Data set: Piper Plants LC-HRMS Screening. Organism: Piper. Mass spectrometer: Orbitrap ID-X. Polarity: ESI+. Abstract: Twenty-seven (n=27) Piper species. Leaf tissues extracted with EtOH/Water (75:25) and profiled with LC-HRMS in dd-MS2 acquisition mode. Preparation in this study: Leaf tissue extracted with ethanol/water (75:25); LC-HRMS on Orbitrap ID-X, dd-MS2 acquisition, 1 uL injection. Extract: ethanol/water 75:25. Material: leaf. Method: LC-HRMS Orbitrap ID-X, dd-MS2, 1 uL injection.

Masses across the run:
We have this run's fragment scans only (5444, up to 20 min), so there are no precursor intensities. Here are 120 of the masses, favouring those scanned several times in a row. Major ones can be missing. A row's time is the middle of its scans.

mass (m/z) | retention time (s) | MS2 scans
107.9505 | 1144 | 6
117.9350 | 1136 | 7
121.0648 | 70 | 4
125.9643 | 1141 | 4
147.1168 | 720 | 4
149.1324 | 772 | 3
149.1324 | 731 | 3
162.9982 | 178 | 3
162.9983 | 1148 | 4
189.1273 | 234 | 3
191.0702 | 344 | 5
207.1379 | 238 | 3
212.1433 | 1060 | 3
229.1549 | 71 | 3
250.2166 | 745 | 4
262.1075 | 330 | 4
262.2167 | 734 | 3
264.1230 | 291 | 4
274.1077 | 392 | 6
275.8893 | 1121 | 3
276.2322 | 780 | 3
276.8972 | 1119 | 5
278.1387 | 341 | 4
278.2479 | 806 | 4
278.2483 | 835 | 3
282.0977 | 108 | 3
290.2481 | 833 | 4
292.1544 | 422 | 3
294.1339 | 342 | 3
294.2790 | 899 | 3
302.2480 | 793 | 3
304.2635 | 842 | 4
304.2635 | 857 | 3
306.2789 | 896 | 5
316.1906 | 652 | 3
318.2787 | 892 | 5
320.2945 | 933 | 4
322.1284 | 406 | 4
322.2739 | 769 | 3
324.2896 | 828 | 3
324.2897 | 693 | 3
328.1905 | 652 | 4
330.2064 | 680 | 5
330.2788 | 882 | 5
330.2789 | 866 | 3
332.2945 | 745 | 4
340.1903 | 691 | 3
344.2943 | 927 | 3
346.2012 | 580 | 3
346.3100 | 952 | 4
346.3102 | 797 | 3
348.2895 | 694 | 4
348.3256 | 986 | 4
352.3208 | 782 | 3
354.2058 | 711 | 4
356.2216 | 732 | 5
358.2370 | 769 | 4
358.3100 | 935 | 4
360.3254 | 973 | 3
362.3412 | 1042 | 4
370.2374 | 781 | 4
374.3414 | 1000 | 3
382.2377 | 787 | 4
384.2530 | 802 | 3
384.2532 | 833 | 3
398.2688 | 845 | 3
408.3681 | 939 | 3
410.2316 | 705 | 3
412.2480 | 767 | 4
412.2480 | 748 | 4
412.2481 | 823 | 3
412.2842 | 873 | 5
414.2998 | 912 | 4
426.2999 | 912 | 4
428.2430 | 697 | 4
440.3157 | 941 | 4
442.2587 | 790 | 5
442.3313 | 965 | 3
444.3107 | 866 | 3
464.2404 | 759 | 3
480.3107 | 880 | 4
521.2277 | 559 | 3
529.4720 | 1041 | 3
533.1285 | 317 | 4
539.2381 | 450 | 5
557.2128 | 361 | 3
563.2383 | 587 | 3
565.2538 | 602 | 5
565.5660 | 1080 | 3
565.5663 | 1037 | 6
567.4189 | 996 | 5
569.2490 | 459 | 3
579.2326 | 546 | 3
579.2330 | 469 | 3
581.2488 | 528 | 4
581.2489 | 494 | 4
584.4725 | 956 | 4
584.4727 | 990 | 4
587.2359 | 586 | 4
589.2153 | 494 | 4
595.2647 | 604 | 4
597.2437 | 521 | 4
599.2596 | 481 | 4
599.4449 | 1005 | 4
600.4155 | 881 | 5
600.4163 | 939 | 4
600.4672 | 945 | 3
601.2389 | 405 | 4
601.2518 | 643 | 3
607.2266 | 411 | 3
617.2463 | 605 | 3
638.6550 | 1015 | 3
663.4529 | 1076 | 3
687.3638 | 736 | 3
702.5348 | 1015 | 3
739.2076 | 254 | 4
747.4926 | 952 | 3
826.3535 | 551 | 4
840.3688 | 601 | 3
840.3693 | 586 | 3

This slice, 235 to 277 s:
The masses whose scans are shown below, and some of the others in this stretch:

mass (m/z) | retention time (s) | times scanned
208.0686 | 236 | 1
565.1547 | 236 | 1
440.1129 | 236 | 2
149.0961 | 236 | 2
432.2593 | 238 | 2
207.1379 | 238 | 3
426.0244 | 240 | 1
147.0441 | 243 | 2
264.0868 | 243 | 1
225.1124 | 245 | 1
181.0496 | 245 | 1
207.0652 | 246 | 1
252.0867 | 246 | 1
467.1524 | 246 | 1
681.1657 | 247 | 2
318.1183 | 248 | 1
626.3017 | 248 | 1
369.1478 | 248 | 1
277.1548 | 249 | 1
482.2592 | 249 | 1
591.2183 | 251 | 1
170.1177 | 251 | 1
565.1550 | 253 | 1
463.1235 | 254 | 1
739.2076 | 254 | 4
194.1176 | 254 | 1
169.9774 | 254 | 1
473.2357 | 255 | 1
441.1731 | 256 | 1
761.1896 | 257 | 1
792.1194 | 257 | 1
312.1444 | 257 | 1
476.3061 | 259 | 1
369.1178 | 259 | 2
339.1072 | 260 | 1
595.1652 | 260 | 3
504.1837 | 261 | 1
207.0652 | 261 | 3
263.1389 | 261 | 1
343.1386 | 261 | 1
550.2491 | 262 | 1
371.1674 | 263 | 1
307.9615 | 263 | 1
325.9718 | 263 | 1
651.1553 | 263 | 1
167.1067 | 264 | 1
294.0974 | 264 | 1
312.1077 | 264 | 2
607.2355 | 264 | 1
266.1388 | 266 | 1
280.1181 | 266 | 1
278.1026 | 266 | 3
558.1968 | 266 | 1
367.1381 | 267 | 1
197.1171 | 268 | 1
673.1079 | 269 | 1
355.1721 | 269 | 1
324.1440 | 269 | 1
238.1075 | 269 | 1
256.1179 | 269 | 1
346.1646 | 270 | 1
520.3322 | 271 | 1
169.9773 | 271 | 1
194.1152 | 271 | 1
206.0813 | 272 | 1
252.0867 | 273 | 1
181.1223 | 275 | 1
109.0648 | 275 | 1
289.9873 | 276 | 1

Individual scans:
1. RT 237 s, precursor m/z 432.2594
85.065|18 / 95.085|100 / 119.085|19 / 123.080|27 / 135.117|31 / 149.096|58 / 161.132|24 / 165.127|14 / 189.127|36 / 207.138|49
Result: Ion C21H38NO8+, likely [M+NH4]+ of C21H34O8; structure open.
Peak assignments: m/z 207.138 C13H19O2+ | m/z 189.127 C13H17O+ | m/z 165.127 C11H17O+ | m/z 161.132 C12H17+ | m/z 149.096 C10H13O+ | m/z 135.117 C10H15+ | m/z 123.080 C8H11O+ | m/z 119.085 C9H11+ | m/z 95.085 C7H11+ | m/z 85.065 C5H9O+

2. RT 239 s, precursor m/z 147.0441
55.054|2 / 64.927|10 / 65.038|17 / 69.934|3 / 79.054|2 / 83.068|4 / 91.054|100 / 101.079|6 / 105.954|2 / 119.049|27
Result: Ion formula C9H7O2+; adduct and structure open.
Peak assignments: m/z 119.049 C8H7O+ (CO lost) | m/z 91.054 C7H7+ (C2O2 lost) | m/z 65.038 C5H5+ (C4H2O2 lost)

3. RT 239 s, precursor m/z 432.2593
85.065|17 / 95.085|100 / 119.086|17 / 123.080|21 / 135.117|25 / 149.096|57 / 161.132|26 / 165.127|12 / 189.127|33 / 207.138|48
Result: Ion C21H38NO8+, likely [M+NH4]+ of C21H34O8; structure open.
Peak assignments: m/z 207.138 C13H19O2+ | m/z 189.127 C13H17O+ | m/z 165.127 C11H17O+ | m/z 161.132 C12H17+ | m/z 149.096 C10H13O+ | m/z 135.117 C10H15+ | m/z 123.080 C8H11O+ | m/z 119.086 C9H11+ | m/z 95.085 C7H11+ | m/z 85.065 C5H9O+

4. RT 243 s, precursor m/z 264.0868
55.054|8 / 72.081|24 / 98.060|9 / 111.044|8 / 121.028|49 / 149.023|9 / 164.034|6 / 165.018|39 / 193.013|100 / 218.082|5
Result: Ion formula C13H14NO5+; adduct and structure open.
Peak assignments: m/z 218.082 C12H12NO3+ (CH2O2 lost) | m/z 193.013 C9H5O5+ (C4H9N lost) | m/z 165.018 C8H5O4+ (C5H9NO lost) | m/z 164.034 C8H6NO3+ | m/z 149.023 C8H5O3+ | m/z 121.028 C7H5O2+ | m/z 111.044 C6H7O2+ | m/z 98.060 C5H8NO+ | m/z 55.054 C4H7+

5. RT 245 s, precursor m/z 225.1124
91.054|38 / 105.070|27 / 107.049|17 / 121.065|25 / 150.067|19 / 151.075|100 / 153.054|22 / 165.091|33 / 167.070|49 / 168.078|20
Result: Ion formula C12H17O4+; adduct and structure open. Likely class: Benzene and substituted derivatives.
Peak assignments: m/z 168.078 C9H12O3+• | m/z 167.070 C9H11O3+ (C3H6O lost) | m/z 165.091 C10H13O2+ (C2H4O2 lost) | m/z 153.054 C8H9O3+ (C4H8O lost) | m/z 151.075 C9H11O2+ (C3H6O2 lost) | m/z 150.067 C9H10O2+• | m/z 121.065 C8H9O+ | m/z 107.049 C7H7O+ | m/z 105.070 C8H9+ | m/z 91.054 C7H7+

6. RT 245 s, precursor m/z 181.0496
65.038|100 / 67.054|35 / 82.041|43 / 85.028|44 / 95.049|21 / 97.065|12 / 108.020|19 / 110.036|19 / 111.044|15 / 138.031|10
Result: Ion formula C9H9O4+; adduct and structure open. Likely class: Benzene and substituted derivatives.
Peak assignments: m/z 138.031 C7H6O3+• | m/z 111.044 C6H7O2+ (C3H2O2 lost) | m/z 110.036 C6H6O2+• | m/z 108.020 C6H4O2+• | m/z 97.065 C6H9O+ (C3O3 lost) | m/z 95.049 C6H7O+ (C3H2O3 lost) | m/z 85.028 C4H5O2+ (C5H4O2 lost) | m/z 67.054 C5H7+ | m/z 65.038 C5H5+

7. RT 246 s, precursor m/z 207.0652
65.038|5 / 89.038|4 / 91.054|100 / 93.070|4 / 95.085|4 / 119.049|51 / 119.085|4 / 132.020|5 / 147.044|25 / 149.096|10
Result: Ion formula C11H11O4+; adduct and structure open. Likely class: Cinnamic acids and derivatives.
Peak assignments: m/z 147.044 C9H7O2+ (C2H4O2 lost) | m/z 119.049 C8H7O+ (C3H4O3 lost) | m/z 91.054 C7H7+ | m/z 65.038 C5H5+

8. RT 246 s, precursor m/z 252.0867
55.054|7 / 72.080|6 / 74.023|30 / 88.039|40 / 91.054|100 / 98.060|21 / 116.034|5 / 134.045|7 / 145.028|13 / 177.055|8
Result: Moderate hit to Phenylacetylaspartic acid, O=C(O)CC(NC(=O)Cc1ccccc1)C(=O)O; C12H13NO5 as [M+H]+. The formula is firmer than the structure.
Peak assignments: m/z 134.045 C4H8NO4+ | m/z 116.034 C4H6NO3+ | m/z 91.054 C7H7+ | m/z 88.039 C3H6NO2+ | m/z 74.023 C2H4NO2+

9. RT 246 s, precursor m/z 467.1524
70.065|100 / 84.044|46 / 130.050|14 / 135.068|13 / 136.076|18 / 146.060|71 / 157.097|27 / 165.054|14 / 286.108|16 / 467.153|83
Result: Fragments with one fitting formula: 157.097 C7H13N2O2+, 136.076 C8H10NO+, 130.050 C5H8NO3+, 84.044 C4H6NO+, 70.065 C4H8N+. Commonly read as 136.076 (tyrosine immonium), 84.044 (glutamate or glutamine fragment), 70.065 (proline immonium), though other structures fit. Ranked ion formulas (unconfirmed): C18H23N6O9+, score 0.16. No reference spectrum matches.

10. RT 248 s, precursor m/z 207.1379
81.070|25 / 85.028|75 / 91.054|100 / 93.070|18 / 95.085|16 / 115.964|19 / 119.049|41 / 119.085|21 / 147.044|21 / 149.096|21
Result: Ion formula C13H19O2+; adduct and structure open.
Peak assignments: m/z 149.096 C10H13O+ (C3H6O lost) | m/z 119.085 C9H11+ (C4H8O2 lost) | m/z 119.049 C8H7O+ (C5H12O lost) | m/z 95.085 C7H11+ | m/z 93.070 C7H9+ | m/z 91.054 C7H7+ | m/z 85.028 C4H5O2+ | m/z 81.070 C6H9+

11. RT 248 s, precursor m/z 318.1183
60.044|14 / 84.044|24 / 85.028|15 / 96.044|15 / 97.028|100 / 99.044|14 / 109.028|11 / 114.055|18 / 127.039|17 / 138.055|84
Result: Ion formula C13H20NO8+; adduct and structure open.
Peak assignments: m/z 138.055 C7H8NO2+ | m/z 127.039 C6H7O3+ | m/z 114.055 C5H8NO2+ | m/z 109.028 C6H5O2+ | m/z 99.044 C5H7O2+ | m/z 97.028 C5H5O2+ | m/z 96.044 C5H6NO+ | m/z 85.028 C4H5O2+ | m/z 84.044 C4H6NO+ | m/z 60.044 C2H6NO+

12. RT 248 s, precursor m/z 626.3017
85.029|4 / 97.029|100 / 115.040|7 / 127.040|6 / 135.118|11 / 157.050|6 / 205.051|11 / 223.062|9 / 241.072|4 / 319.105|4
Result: Ion C27H48NO15+, likely [M+NH4]+ of C27H44O15; structure open. Likely class: Prenol lipids.
Peak assignments: m/z 157.050 C7H9O4+ | m/z 127.040 C6H7O3+ | m/z 115.040 C5H7O3+ | m/z 97.029 C5H5O2+ | m/z 85.029 C4H5O2+

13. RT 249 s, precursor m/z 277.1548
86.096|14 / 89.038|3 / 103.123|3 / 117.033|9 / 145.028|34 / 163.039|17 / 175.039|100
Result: Ion C15H21N2O3+, likely [M+H]+ of C15H20N2O3; structure open. Likely class: Cinnamic acids and derivatives.
Candidates for C15H20N2O3 [M+H]+, with the chance of each: 17% NCCCCCNC(=O)C=Cc1ccc2c(c1)OCO2 (in silico) | 83% none of these
Peak assignments: m/z 175.039 C10H7O3+ | m/z 163.039 C9H7O3+ | m/z 145.028 C9H5O2+ | m/z 117.033 C8H5O+ | m/z 86.096 C5H12N+

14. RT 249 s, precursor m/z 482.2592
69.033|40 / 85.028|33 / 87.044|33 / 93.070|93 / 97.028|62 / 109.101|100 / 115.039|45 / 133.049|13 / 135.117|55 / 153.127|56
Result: Ion C21H40NO11+, likely [M+NH4]+ of C21H36O11; structure open. Likely class: Prenol lipids.
Peak assignments: m/z 153.127 C10H17O+ | m/z 135.117 C10H15+ | m/z 133.049 C5H9O4+ | m/z 115.039 C5H7O3+ | m/z 109.101 C8H13+ | m/z 97.028 C5H5O2+ | m/z 93.070 C7H9+ | m/z 87.044 C4H7O2+ | m/z 85.028 C4H5O2+ | m/z 69.033 C4H5O+

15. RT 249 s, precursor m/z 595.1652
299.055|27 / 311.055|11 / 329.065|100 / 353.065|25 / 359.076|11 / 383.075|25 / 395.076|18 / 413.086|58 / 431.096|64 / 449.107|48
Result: Ion formula C27H31O15+; adduct and structure open.
Peak assignments: m/z 449.107 C21H21O11+ | m/z 431.096 C21H19O10+ | m/z 413.086 C21H17O9+ | m/z 383.075 C20H15O8+ | m/z 359.076 C18H15O8+ | m/z 353.065 C19H13O7+ | m/z 329.065 C17H13O7+ | m/z 311.055 C17H11O6+ | m/z 299.055 C16H11O6+

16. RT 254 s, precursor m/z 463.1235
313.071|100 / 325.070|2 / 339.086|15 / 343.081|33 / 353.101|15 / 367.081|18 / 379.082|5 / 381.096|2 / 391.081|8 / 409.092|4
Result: Ion formula C22H23O11+; adduct and structure open. Likely class: Flavonoids.
Peak assignments: m/z 391.081 C22H15O7+ | m/z 379.082 C21H15O7+ | m/z 367.081 C20H15O7+ | m/z 353.101 C20H17O6+ | m/z 343.081 C18H15O7+ | m/z 339.086 C19H15O6+ | m/z 313.071 C17H13O6+

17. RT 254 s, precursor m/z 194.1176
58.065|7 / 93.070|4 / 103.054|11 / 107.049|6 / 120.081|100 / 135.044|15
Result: Ion formula C11H16NO2+; adduct and structure open.
Peak assignments: m/z 135.044 C8H7O2+ (C3H9N lost) | m/z 120.081 C8H10N+ (C3H6O2 lost) | m/z 107.049 C7H7O+ (C4H9NO lost) | m/z 103.054 C8H7+ (C3H9NO2 lost) | m/z 93.070 C7H9+ | m/z 58.065 C3H8N+

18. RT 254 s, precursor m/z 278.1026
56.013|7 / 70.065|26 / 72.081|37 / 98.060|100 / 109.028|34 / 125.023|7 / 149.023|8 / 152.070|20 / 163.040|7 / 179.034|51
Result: Tentative composition C14H16NO5+.
Peak assignments: m/z 179.034 C9H7O4+ (C5H9NO lost) | m/z 163.040 C9H7O3+ | m/z 152.070 C8H10NO2+ | m/z 149.023 C8H5O3+ | m/z 125.023 C6H5O3+ | m/z 109.028 C6H5O2+ | m/z 98.060 C5H8NO+ | m/z 72.081 C4H10N+ | m/z 70.065 C4H8N+ | m/z 56.013 C2H2NO+

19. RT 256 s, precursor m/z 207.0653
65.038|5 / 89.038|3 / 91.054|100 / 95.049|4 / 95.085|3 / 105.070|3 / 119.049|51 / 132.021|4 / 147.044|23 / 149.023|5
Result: Ion formula C11H11O4+; adduct and structure open. Likely class: Cinnamic acids and derivatives.
Peak assignments: m/z 149.023 C8H5O3+ (C3H6O lost) | m/z 147.044 C9H7O2+ (C2H4O2 lost) | m/z 119.049 C8H7O+ (C3H4O3 lost) | m/z 91.054 C7H7+ | m/z 65.038 C5H5+

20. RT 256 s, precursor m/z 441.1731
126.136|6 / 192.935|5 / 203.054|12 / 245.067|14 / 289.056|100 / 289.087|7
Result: Tentative composition C19H30NaO10+. Another ion of the same compound would help confirm this.
Peak assignments: m/z 289.056 C11H13O9+

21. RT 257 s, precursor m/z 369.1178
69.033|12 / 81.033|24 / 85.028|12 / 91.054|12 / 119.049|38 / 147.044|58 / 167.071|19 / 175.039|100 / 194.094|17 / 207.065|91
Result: Ion formula C17H21O9+; adduct and structure open. Likely class: Cinnamic acids and derivatives.
Peak assignments: m/z 207.065 C11H11O4+ | m/z 194.094 C11H14O3+• | m/z 175.039 C10H7O3+ | m/z 167.071 C9H11O3+ | m/z 147.044 C9H7O2+ | m/z 119.049 C8H7O+ | m/z 91.054 C7H7+ | m/z 85.028 C4H5O2+ | m/z 81.033 C5H5O+ | m/z 69.033 C4H5O+

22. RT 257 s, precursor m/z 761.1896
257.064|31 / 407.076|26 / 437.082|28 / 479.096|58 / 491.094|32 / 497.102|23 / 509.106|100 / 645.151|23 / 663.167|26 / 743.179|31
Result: Tentative composition C33H38NaO19+. Likely class: Flavonoids.
Peak assignments: m/z 743.179 C33H36NaO18+ (H2O lost) | m/z 497.102 C23H22NaO11+ | m/z 491.094 C24H20NaO10+ | m/z 479.096 C25H19O10+ | m/z 407.076 C22H15O8+

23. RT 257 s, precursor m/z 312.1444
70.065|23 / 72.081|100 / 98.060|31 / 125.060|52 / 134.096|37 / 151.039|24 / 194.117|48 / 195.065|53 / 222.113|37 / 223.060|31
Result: Ion C15H22NO6+, likely [M+H]+ of C15H21NO6; structure open.
Peak assignments: m/z 223.060 C11H11O5+ (C4H11NO lost) | m/z 222.113 C12H16NO3+ (C3H6O3 lost) | m/z 195.065 C10H11O4+ | m/z 194.117 C11H16NO2+ | m/z 151.039 C8H7O3+ | m/z 134.096 C9H12N+ | m/z 125.060 C7H9O2+ | m/z 98.060 C5H8NO+ | m/z 72.081 C4H10N+ | m/z 70.065 C4H8N+

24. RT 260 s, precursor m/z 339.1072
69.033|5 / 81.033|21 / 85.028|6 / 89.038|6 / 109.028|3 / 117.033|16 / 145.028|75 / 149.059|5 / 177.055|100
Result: Ion formula C16H19O8+; adduct and structure open.
Peak assignments: m/z 177.055 C10H9O3+ | m/z 149.059 C9H9O2+ | m/z 145.028 C9H5O2+ | m/z 117.033 C8H5O+ | m/z 89.038 C7H5+ | m/z 85.028 C4H5O2+ | m/z 81.033 C5H5O+ | m/z 69.033 C4H5O+

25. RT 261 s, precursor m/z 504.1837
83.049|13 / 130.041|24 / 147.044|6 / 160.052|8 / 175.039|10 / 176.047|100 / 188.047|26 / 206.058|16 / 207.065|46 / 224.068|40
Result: Fragments with one fitting formula: 83.049 C5H7O+. Ranked ion formulas (unconfirmed): C29H30NO5S+, score 0.16; C23H31NNaO10+, score 0.11. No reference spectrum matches.

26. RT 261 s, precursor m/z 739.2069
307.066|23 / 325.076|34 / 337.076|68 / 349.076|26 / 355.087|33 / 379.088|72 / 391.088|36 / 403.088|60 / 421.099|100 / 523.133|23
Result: Tentative composition C33H39O19+.

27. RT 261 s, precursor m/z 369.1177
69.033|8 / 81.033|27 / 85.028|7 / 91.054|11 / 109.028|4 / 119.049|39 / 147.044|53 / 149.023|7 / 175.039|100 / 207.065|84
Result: Ion formula C17H21O9+; adduct and structure open. Likely class: Cinnamic acids and derivatives.
Peak assignments: m/z 207.065 C11H11O4+ | m/z 175.039 C10H7O3+ | m/z 149.023 C8H5O3+ | m/z 147.044 C9H7O2+ | m/z 119.049 C8H7O+ | m/z 91.054 C7H7+ | m/z 85.028 C4H5O2+ | m/z 81.033 C5H5O+ | m/z 69.033 C4H5O+

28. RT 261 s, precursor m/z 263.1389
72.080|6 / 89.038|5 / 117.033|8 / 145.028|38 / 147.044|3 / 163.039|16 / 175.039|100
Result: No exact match. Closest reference: Feruloylputrescine, COc1cc(C=CC(=O)NCCCCN)ccc1O ([M+H]+ 265.1547), shifted by -2.0157 (-H2). Formula C14H18N2O3, [M+H]+. Likely change: two fewer hydrogens (one more ring or double bond). Treat the relationship as a lead only.
Peak assignments: m/z 175.039 C10H7O3+ (C4H12N2 lost) | m/z 147.044 C9H7O2+ | m/z 145.028 C9H5O2+ | m/z 117.033 C8H5O+ | m/z 89.038 C7H5+ | m/z 72.080 C4H10N+

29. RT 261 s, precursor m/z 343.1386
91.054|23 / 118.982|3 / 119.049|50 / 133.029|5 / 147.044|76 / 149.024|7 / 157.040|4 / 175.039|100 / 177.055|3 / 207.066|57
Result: Ion C16H23O8+, likely [M+H]+ of C16H22O8; structure open.
Candidates for C16H22O8 [M+H]+, with the chance of each: 19% COc1cc(C=CC(=O)OCC(CO)(CO)CO)cc(OC)c1O (in silico) | 3% COc1cc(C=CC(=O)OCC(C)(O)C(O)CO)cc(OC)c1O (in silico) | 78% none of these
Peak assignments: m/z 207.066 C11H11O4+ | m/z 175.039 C10H7O3+ | m/z 149.024 C8H5O3+ | m/z 147.044 C9H7O2+ | m/z 133.029 C8H5O2+ | m/z 119.049 C8H7O+ | m/z 91.054 C7H7+

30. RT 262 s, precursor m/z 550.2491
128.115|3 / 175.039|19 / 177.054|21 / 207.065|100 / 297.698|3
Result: Ranked ion formulas (unconfirmed): C24H40NO13+, score 0.86. If right, neutral C24H36O13, [M+NH4]+. If C24H40NO13+: peaks explained: 207.065 C11H11O4+, 177.054 C10H9O3+, 175.039 C10H7O3+. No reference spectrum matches.

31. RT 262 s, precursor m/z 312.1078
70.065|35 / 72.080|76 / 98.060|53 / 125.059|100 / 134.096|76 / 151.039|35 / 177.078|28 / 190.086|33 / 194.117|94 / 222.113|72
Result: Ion C14H18NO7+, likely [M+H]+ of C14H17NO7; structure open.
Peak assignments: m/z 222.113 C12H16NO3+ (C2H2O4 lost) | m/z 194.117 C11H16NO2+ | m/z 190.086 C11H12NO2+ | m/z 177.078 C10H11NO2+• | m/z 151.039 C8H7O3+ | m/z 134.096 C9H12N+ | m/z 125.059 C7H9O2+ | m/z 98.060 C5H8NO+ | m/z 72.080 C4H10N+ | m/z 70.065 C4H8N+

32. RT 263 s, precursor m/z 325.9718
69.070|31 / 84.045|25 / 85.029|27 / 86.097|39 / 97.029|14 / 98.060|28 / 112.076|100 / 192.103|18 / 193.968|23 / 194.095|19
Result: Fragments with one fitting formula: 98.060 C5H8NO+, 86.097 C5H12N+, 85.029 C4H5O2+, 84.045 C4H6NO+, 69.070 C5H9+. Commonly read as 86.097 (leucine or isoleucine immonium), 84.045 (glutamate or glutamine fragment), though other structures fit. Formula: undetermined. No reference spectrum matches.

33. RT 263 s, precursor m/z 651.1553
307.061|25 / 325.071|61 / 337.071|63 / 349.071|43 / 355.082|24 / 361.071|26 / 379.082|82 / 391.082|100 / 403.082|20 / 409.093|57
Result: Ion formula C29H31O17+; adduct and structure open.

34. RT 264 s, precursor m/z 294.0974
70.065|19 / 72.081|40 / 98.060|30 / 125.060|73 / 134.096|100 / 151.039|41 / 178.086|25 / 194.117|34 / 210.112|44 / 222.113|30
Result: Comes out with scan 31, and together they fit one molecule, C14H17NO7, as [M+H]+ there and [M+H-H2O]+ here. The ion is then C14H16NO6+.
Peak assignments: m/z 222.113 C12H16NO3+ (C2O3 lost) | m/z 210.112 C11H16NO3+ (C3O3 lost) | m/z 194.117 C11H16NO2+ (C3O4 lost) | m/z 178.086 C10H12NO2+ | m/z 151.039 C8H7O3+ | m/z 134.096 C9H12N+ | m/z 125.060 C7H9O2+ | m/z 98.060 C5H8NO+ | m/z 72.081 C4H10N+ | m/z 70.065 C4H8N+

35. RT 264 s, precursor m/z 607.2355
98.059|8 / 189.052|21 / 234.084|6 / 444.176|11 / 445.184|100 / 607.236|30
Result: [M+Na]+ of C28H40O13; a weak lead is COc1cc(CC(CO)C(CO)Cc2cc(OC)c(OC3OC(CO)C(O)C(O)C3O)c(OC)c2)cc(OC)c1O or something close to it. Likely class: Lignan glycosides.
Candidates for C28H40O13 [M+Na]+, with the chance of each: 41% COc1cc(CC(CO)C(CO)Cc2cc(OC)c(OC3OC(CO)C(O)C(O)C3O)c(OC)c2)cc(OC)c1O | 18% COc1cc(CC(CO)C(COC2OC(CO)C(O)C(O)C2O)Cc2cc(OC)c(O)c(OC)c2)cc(OC)c1O | 3% COCC(Cc1cc(OC)c(O)c(OC)c1)C(COC1OC(CO)C(O)C(O)C1O)Cc1cc(O)c(O)c(OC)c1 | 38% none of these
Peak assignments: m/z 607.236 C28H40NaO13+ precursor | m/z 444.176 C22H29NaO8+• | m/z 189.052 C9H10NaO3+

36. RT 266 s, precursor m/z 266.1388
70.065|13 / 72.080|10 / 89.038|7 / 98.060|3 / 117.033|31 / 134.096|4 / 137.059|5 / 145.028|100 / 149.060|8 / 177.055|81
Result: Ion formula C14H20NO4+; adduct and structure open. Likely class: Cinnamic acids and derivatives.
Peak assignments: m/z 177.055 C10H9O3+ (C4H11NO lost) | m/z 149.060 C9H9O2+ | m/z 145.028 C9H5O2+ | m/z 137.059 C8H9O2+ | m/z 134.096 C9H12N+ | m/z 117.033 C8H5O+ | m/z 89.038 C7H5+ | m/z 72.080 C4H10N+ | m/z 70.065 C4H8N+

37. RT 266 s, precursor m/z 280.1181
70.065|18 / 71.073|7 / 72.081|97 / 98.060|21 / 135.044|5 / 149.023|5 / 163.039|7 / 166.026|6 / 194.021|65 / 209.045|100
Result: Ion C14H18NO5+, likely [M+H]+ of C14H17NO5; structure open.
Peak assignments: m/z 209.045 C10H9O5+ (C4H9N lost) | m/z 194.021 C9H6O5+• | m/z 163.039 C9H7O3+ | m/z 149.023 C8H5O3+ | m/z 135.044 C8H7O2+ | m/z 98.060 C5H8NO+ | m/z 72.081 C4H10N+ | m/z 70.065 C4H8N+

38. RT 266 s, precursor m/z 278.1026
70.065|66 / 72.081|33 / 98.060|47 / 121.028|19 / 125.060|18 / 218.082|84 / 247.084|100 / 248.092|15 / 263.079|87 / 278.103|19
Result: Ion C14H16NO5+, likely [M+H]+ of C14H15NO5; structure open.
Peak assignments: m/z 278.103 C14H16NO5+ precursor | m/z 263.079 C13H13NO5+• | m/z 248.092 C13H14NO4+ (CH2O lost) | m/z 247.084 C13H13NO4+• | m/z 218.082 C12H12NO3+ (C2H4O2 lost) | m/z 125.060 C7H9O2+ | m/z 121.028 C7H5O2+ | m/z 98.060 C5H8NO+ | m/z 72.081 C4H10N+ | m/z 70.065 C4H8N+

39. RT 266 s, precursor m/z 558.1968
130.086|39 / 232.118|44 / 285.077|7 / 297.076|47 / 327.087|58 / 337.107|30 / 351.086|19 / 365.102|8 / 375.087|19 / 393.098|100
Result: Ion C28H32NO11+, likely [M+H]+ of C28H31NO11; structure open. Likely class: Anthracyclines.
Candidates for C28H31NO11 [M+H]+, with the chance of each: 21% COCC(=O)C1(O)Cc2c(O)c3c(c(O)c2C(OC2CC(N)C(O)C(C)O2)C1)C(=O)c1c(OC)cccc1C3=O | 14% Rhodomycin D, CCC1(O)CC(OC2CC(N)C(O)C(C)O2)c2c(O)c3c(c(O)c2C1C(=O)OC)C(=O)c1cccc(O)c1C3=O | 5% COc1cccc2c1C(=O)c1c(O)c3c(c(O)c1C2=O)C(OC)C(O)(C(C)=O)CC3OC1CC(N)C(O)C(C)O1 | 4% 10-carboxy-13-deoxydaunorubicin, CCC1(O)CC(OC2CC(N)C(O)C(C)O2)c2c(O)c3c(c(O)c2C1C(=O)O)C(=O)c1cccc(OC)c1C3=O | 3% COc1cccc2c1C(=O)c1c(O)c3c(c(O)c1C2=O)CC(O)(C(C)=O)C(OC)C3OC1CC(N)C(O)C(C)O1 | 53% none of these
Peak assignments: m/z 393.098 C25H15NO4+• | m/z 365.102 C21H17O6+ | m/z 351.086 C20H15O6+ | m/z 337.107 C20H17O5+ | m/z 327.087 C18H15O6+ | m/z 297.076 C17H13O5+ | m/z 232.118 C10H18NO5+ | m/z 130.086 C6H12NO2+

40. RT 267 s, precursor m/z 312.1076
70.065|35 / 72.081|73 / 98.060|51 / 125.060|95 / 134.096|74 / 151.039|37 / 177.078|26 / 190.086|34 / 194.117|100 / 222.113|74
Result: Ion C14H18NO7+, likely [M+H]+ of C14H17NO7; structure open.
Peak assignments: m/z 222.113 C12H16NO3+ (C2H2O4 lost) | m/z 194.117 C11H16NO2+ | m/z 190.086 C11H12NO2+ | m/z 177.078 C10H11NO2+• | m/z 151.039 C8H7O3+ | m/z 134.096 C9H12N+ | m/z 125.060 C7H9O2+ | m/z 98.060 C5H8NO+ | m/z 72.081 C4H10N+ | m/z 70.065 C4H8N+

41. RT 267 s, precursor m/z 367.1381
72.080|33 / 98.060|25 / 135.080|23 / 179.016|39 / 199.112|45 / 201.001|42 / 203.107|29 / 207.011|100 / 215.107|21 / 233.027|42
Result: Fragments with one fitting formula: 135.080 C9H11O+, 98.060 C5H8NO+, 72.080 C4H10N+. Formula: undetermined. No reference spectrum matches.

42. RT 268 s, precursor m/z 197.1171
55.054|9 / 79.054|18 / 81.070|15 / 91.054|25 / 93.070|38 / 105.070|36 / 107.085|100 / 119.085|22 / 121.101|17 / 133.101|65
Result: Ion C11H17O3+, likely [M+H]+ of C11H16O3; structure open.
Candidates for C11H16O3 [M+H]+, with the chance of each: 27% Loliolide, CC1(C)CC(O)CC2(C)OC(=O)C=C12 | 9% 9-ethyl-8-hydroxy-4-oxatricyclo[5.2.1.02,6]decan-3-one, CCC1C(O)C2CC1C1C(=O)OCC21 | 7% 8-hydroxy-5,5-dimethyl-4-oxatricyclo[5.2.1.02,6]decan-3-one, CC1(C)OC(=O)C2C3CC(O)C(C3)C21 | 6% 8-ethyl-9-hydroxy-4-oxatricyclo[5.2.1.02,6]decan-3-one, CCC1C(O)C2CC1C1COC(=O)C21 | 51% none of these
Peak assignments: m/z 133.101 C10H13+ (CH2O2 + H2O lost) | m/z 121.101 C9H13+ (C2H4O3 lost) | m/z 119.085 C9H11+ (C2H6O3 lost) | m/z 107.085 C8H11+ (C3H6O3 lost) | m/z 105.070 C8H9+ (C3H8O3 lost) | m/z 93.070 C7H9+ | m/z 91.054 C7H7+ | m/z 81.070 C6H9+ | m/z 79.054 C6H7+ | m/z 55.054 C4H7+

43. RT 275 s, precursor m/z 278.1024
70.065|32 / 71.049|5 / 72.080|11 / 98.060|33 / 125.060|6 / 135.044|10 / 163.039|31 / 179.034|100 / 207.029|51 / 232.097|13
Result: Ion C14H16NO5+, likely [M+H]+ of C14H15NO5; structure open.
Peak assignments: m/z 232.097 C13H14NO3+ (CH2O2 lost) | m/z 207.029 C10H7O5+ (C4H9N lost) | m/z 179.034 C9H7O4+ (C5H9NO lost) | m/z 163.039 C9H7O3+ | m/z 135.044 C8H7O2+ | m/z 125.060 C7H9O2+ | m/z 98.060 C5H8NO+ | m/z 72.080 C4H10N+ | m/z 71.049 C4H7O+ | m/z 70.065 C4H8N+

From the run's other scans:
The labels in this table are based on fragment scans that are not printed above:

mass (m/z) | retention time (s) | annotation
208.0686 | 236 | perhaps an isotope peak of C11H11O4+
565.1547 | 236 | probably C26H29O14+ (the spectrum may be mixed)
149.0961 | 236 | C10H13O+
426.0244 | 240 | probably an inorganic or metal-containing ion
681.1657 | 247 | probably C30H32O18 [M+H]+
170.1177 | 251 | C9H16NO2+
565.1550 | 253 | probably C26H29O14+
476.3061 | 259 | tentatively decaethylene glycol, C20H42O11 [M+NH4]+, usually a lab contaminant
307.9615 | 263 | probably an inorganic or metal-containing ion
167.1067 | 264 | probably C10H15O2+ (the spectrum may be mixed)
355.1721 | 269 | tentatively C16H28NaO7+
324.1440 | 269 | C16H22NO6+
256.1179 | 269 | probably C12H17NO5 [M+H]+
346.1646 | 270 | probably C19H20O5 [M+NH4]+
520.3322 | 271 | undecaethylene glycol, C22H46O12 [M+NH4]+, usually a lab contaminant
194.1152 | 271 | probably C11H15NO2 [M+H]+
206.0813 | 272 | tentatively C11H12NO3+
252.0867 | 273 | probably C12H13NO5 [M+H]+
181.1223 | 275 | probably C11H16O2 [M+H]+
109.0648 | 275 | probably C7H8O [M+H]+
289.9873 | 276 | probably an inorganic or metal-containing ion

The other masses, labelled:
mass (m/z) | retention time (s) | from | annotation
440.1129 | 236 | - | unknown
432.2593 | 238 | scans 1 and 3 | probably C21H34O8 [M+NH4]+
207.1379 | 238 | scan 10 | C13H19O2+
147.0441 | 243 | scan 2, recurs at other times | C9H7O2+ (perhaps background, or a peak's tail)
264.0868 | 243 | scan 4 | C13H14NO5+
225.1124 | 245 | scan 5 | C12H17O4+
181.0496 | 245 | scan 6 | C9H9O4+
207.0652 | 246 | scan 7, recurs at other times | C11H11O4+ (perhaps background, or a peak's tail)
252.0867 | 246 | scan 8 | tentatively Phenylacetylaspartic acid or an isomer, C12H13NO5 [M+H]+
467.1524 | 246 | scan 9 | unknown
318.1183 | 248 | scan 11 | C13H20NO8+
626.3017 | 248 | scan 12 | probably C27H44O15 [M+NH4]+
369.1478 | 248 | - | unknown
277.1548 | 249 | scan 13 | probably C15H20N2O3 [M+H]+
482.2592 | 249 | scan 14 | probably C21H36O11 [M+NH4]+
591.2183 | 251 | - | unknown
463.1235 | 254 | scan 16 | C22H23O11+
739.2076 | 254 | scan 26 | tentatively C33H39O19+
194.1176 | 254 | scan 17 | C11H16NO2+
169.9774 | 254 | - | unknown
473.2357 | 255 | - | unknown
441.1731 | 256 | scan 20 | tentatively C19H30NaO10+
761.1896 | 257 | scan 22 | tentatively C33H38NaO19+
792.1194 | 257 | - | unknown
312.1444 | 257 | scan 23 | probably C15H21NO6 [M+H]+
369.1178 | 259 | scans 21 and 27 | C17H21O9+
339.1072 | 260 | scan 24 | C16H19O8+
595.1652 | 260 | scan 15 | C27H31O15+
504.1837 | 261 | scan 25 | unknown
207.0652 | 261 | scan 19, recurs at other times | C11H11O4+ (perhaps background, or a peak's tail)
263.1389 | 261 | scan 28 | probably C14H18N2O3 [M+H]+
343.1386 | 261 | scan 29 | probably C16H22O8 [M+H]+
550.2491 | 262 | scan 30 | unknown
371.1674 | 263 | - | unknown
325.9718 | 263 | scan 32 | unknown
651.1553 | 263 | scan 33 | probably C29H31O17+
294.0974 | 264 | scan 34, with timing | probably [M+H-H2O]+ of the molecule that gives 312.1077 (C14H17NO7)
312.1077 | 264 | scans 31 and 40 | probably C14H17NO7 [M+H]+
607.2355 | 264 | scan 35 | tentatively COc1cc(CC(CO)C(CO)Cc2cc(OC)c(OC3OC(CO)C(O)C(O)C3O)c(OC)c2)cc(OC)c1O or an isomer, C28H40O13 [M+Na]+
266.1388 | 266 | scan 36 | C14H20NO4+
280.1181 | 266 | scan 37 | probably C14H17NO5 [M+H]+
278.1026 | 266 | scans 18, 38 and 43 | probably C14H15NO5 [M+H]+
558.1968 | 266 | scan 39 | probably C28H31NO11 [M+H]+
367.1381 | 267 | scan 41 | unknown
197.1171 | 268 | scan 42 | probably C11H16O3 [M+H]+
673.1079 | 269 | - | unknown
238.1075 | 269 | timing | probably [M+H-H2O]+ of the molecule that gives 256.1179 (C12H17NO5)
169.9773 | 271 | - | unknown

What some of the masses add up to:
- At 264 s, 2 masses probably come from one molecule, C14H17NO7: 312.1077 [M+H]+ and 294.0974 [M+H-H2O]+.
- At 269 s, 2 masses probably come from one molecule, C12H17NO5: 256.1179 [M+H]+ and 238.1075 [M+H-H2O]+.